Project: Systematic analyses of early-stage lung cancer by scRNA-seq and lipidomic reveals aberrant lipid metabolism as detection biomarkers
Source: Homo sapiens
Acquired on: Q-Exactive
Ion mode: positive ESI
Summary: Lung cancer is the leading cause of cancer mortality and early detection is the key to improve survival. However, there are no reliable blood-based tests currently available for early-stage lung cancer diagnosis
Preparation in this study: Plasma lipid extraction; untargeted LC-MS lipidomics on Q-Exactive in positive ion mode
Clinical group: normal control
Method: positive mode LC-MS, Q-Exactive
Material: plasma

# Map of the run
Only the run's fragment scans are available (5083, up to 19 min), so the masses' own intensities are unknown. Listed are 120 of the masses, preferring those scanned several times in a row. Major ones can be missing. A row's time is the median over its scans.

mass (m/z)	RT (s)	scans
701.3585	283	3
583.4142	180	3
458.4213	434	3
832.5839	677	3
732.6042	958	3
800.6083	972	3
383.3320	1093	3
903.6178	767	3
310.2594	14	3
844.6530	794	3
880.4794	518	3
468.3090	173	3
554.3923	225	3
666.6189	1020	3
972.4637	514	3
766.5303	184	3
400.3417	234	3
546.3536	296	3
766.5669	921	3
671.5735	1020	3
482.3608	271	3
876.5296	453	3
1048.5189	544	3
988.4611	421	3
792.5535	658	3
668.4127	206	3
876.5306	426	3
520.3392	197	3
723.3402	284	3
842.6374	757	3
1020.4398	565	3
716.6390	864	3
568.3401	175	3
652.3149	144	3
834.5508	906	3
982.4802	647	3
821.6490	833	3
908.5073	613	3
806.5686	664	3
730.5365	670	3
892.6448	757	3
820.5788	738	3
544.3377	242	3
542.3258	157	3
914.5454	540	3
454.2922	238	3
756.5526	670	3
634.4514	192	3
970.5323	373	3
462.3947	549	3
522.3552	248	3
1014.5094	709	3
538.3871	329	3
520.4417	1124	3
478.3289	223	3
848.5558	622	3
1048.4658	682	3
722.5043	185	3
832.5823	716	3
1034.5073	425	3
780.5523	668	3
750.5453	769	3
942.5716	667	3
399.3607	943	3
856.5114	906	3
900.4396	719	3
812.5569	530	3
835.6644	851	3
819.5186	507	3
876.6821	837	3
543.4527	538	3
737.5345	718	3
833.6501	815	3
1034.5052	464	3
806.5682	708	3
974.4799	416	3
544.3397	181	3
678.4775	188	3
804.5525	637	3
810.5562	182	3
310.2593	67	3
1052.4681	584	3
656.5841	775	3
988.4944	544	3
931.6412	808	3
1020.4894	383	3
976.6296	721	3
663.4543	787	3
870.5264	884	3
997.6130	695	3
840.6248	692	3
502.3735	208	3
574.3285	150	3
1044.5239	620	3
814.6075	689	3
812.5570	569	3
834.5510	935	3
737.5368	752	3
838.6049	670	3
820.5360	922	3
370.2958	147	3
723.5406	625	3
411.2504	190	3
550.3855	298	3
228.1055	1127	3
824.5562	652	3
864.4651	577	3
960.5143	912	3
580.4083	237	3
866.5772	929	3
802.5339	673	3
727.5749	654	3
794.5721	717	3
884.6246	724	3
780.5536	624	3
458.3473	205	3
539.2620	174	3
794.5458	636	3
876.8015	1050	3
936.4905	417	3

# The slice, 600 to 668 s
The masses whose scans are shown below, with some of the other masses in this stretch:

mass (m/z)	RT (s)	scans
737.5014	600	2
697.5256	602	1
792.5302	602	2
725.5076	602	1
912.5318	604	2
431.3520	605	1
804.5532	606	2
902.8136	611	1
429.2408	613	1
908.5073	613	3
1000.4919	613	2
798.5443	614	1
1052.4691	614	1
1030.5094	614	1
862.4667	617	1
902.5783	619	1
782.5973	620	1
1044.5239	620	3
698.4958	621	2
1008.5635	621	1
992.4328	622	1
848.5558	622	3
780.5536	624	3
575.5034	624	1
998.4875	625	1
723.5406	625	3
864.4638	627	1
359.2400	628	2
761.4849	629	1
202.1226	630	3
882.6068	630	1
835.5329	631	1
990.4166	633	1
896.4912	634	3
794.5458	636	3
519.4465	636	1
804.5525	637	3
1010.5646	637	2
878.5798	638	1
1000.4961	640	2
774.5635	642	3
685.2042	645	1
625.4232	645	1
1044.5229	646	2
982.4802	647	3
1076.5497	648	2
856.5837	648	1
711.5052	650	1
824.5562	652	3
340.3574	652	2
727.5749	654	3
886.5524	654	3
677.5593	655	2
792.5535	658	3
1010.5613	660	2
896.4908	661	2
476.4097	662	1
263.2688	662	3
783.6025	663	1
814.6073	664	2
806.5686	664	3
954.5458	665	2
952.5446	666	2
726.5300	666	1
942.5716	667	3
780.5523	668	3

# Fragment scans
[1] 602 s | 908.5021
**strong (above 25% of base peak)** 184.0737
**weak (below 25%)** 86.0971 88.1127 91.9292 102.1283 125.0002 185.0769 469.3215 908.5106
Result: Fragments with one fitting formula: 102.1283 C6H16N+, 86.0971 C5H12N+.

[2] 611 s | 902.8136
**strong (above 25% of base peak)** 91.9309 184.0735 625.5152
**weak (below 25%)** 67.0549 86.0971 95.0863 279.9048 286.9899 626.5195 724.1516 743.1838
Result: Fragments with one fitting formula: 95.0863 C7H11+, 86.0971 C5H12N+, 67.0549 C5H7+.

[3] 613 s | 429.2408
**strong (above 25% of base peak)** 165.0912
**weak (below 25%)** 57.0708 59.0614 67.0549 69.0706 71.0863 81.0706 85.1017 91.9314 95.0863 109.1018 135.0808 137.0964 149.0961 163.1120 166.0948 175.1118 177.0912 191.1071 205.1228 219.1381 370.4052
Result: Tentative composition C24H38KO4+. A better scan would help confirm this. Confidence 0.72.
Chance of each structure for C24H38O4 [M+K]+:
9'-Carboxy-alpha-chromanol, Cc1c(C)c2c(c(C)c1O)CCC(C)(CCCC(C)CCCC(C)C(=O)O)O2 28%
none of these 72%

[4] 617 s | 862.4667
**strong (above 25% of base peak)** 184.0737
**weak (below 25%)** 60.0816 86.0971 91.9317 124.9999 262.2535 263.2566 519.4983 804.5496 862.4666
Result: Fragments with one fitting formula: 86.0971 C5H12N+, 60.0816 C3H10N+.

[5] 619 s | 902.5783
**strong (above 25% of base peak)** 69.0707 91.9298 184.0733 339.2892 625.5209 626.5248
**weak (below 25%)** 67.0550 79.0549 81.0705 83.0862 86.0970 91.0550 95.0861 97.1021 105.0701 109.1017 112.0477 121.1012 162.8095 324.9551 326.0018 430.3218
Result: Composition C47H85NO13P+; not identified further. A better scan would help confirm this. Confidence 0.93.

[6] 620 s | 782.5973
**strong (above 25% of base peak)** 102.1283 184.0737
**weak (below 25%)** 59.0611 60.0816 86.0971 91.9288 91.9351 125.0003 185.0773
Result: Fragments with one fitting formula: 102.1283 C6H16N+, 86.0971 C5H12N+, 60.0816 C3H10N+, 59.0611 C2H7N2+.

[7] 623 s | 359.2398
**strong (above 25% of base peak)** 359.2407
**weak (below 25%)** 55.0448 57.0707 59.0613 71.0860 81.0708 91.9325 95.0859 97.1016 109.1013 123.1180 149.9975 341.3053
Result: Likely formula C17H36O6 ([M+Na]+, ion C17H36NaO6+). Confidence 0.88. Likely class: Organooxygen compounds. This ion alone may not settle the call.

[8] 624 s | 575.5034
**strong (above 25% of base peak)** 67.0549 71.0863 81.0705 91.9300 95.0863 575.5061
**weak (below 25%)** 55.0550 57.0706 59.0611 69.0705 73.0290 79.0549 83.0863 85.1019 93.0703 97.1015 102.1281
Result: Tentative composition C37H67O4+. This spectrum alone may not be enough to confirm it. Confidence 0.54.

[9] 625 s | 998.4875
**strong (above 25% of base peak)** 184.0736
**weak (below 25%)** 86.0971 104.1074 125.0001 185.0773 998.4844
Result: Fragments with one fitting formula: 104.1074 C5H14NO+, 86.0971 C5H12N+.

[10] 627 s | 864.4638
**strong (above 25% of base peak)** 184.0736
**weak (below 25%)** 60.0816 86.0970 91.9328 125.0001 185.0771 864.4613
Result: Fragments with one fitting formula: 86.0970 C5H12N+, 60.0816 C3H10N+.

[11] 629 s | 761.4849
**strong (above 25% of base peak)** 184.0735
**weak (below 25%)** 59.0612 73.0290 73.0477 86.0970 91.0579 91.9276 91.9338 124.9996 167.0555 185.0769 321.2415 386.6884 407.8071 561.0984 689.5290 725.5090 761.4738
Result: Fragments with one fitting formula: 86.0970 C5H12N+, 73.0290 C3H5O2+, 59.0612 C2H7N2+.

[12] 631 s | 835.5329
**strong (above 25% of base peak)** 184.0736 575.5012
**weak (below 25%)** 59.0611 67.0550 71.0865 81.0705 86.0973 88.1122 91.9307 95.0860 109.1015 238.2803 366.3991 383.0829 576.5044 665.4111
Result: Fragments with one fitting formula: 95.0860 C7H11+, 86.0973 C5H12N+, 81.0705 C6H9+, 71.0865 C5H11+, 67.0550 C5H7+.

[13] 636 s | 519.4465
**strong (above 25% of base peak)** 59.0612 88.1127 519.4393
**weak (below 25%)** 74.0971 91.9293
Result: Fragments with one fitting formula: 88.1127 C5H14N+, 59.0612 C2H7N2+.

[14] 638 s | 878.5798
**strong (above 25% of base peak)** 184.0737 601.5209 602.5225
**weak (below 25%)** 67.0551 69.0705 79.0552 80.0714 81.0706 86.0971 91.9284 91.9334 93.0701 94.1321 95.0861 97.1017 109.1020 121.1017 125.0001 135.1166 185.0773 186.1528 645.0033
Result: Tentative composition C45H85NO13P+. Confidence 0.58.

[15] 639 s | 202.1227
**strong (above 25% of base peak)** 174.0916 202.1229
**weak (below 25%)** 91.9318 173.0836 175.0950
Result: Mass differences fit C2H4 to 174.0916. [M+H]+ of C13H15NO; best candidate, uncertain: 6-ethoxy-2,4-dimethylquinoline, CCOc1ccc2nc(C)cc(C)c2c1. Confidence 0.66.
Chance of each structure for C13H15NO [M+H]+:
6-ethoxy-2,4-dimethylquinoline, CCOc1ccc2nc(C)cc(C)c2c1 66%
none of these 34%

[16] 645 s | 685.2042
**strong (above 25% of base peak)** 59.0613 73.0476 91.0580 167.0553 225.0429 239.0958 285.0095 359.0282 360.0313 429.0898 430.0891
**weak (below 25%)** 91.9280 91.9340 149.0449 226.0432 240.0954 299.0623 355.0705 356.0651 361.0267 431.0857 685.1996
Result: Reads as siloxane background ion. Confidence 0.95.

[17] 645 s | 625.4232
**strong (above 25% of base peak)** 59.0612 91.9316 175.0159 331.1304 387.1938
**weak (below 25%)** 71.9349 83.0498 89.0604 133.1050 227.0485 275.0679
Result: Fragments with one fitting formula: 89.0604 C4H9O2+, 59.0612 C2H7N2+.

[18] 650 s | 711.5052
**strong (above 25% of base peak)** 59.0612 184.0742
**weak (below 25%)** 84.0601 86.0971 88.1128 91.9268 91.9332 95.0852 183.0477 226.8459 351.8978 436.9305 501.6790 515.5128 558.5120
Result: Fragments with one fitting formula: 88.1128 C5H14N+, 86.0971 C5H12N+, 59.0612 C2H7N2+.

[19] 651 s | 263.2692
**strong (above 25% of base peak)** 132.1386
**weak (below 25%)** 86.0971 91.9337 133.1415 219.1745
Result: Tentative composition C14H35N2O2+. Confidence 0.78.

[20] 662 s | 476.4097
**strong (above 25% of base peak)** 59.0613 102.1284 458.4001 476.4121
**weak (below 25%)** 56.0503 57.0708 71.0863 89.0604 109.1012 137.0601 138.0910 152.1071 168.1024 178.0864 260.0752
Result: Mass differences fit H2O to 458.4001. [M+H]+ of C30H53NO3; a weak lead is CCCCCCNC(=O)CCC(C)C1CCC2C3C(O)CC4CC(O)CCC4(C)C3CCC12C or something close to it. Confidence 0.59.
Chance of each structure for C30H53NO3 [M+H]+:
CCCCCCNC(=O)CCC(C)C1CCC2C3C(O)CC4CC(O)CCC4(C)C3CCC12C 29%
CCCCCCNC(=O)CCC(C)C1CCC2C3CC(O)C4CC(O)CCC4(C)C3CCC12C (in silico) 5%
none of these 66%

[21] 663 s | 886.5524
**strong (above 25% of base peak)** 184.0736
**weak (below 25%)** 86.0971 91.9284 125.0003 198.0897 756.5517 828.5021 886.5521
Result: Tentative composition C48H82NNaO10P+. This ion alone may not settle the call. Confidence 0.61.

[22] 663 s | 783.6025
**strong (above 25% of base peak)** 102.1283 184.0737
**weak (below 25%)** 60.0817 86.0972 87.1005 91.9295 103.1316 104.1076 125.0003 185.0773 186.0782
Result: Tentatively the lipid SM 39:4;O3 (C44H83N2O7P, [M+H]+). Confidence 0.66.

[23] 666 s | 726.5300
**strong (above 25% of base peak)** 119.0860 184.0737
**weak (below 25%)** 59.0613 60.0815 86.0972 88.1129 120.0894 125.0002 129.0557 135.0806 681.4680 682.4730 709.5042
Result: Fragments with one fitting formula: 119.0860 C9H11+, 88.1129 C5H14N+, 86.0972 C5H12N+, 59.0613 C2H7N2+.

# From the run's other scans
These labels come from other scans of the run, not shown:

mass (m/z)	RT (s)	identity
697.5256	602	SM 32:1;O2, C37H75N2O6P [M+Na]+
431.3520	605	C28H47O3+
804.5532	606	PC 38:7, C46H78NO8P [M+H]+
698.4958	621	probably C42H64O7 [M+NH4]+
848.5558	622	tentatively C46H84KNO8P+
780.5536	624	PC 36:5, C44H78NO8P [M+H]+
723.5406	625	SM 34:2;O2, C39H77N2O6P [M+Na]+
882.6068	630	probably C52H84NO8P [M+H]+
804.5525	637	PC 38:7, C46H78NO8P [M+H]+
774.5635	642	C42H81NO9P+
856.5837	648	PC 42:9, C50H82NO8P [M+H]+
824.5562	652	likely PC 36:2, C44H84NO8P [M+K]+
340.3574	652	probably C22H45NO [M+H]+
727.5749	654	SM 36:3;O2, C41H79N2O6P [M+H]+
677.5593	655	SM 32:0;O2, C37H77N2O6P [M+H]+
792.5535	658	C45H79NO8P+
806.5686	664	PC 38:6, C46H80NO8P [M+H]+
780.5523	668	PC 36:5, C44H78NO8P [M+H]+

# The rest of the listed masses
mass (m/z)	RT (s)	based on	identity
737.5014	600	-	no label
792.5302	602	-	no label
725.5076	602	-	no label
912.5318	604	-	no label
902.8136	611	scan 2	no label
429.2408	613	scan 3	tentatively C24H38KO4+
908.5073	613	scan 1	no label
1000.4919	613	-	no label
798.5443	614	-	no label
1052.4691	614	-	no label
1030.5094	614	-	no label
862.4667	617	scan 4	no label
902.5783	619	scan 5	probably C47H85NO13P+
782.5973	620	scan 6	no label
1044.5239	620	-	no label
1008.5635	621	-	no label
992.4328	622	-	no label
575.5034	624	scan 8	tentatively C37H67O4+
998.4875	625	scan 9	no label
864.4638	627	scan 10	no label
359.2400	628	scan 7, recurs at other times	probably C17H36O6 [M+Na]+ (perhaps background, or a peak's tail)
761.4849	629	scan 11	no label
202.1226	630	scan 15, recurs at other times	tentatively 6-ethoxy-2,4-dimethylquinoline, C13H15NO [M+H]+ (perhaps background, or a peak's tail)
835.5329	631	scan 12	no label
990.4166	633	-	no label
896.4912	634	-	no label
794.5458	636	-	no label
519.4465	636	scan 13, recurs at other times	no label (perhaps background, or a peak's tail)
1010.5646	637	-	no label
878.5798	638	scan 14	tentatively C45H85NO13P+
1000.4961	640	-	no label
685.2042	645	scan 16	probably a siloxane background ion
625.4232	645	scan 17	no label
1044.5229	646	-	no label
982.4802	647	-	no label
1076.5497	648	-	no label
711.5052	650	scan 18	no label
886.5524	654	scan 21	tentatively C48H82NNaO10P+
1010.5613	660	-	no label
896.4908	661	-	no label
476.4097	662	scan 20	tentatively CCCCCCNC(=O)CCC(C)C1CCC2C3C(O)CC4CC(O)CCC4(C)C3CCC12C or an isomer, C30H53NO3 [M+H]+
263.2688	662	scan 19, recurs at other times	tentatively C14H35N2O2+ (perhaps background, or a peak's tail)
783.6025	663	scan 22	tentatively SM 39:4;O3, C44H83N2O7P [M+H]+
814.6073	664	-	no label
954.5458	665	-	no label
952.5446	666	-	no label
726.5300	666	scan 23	no label
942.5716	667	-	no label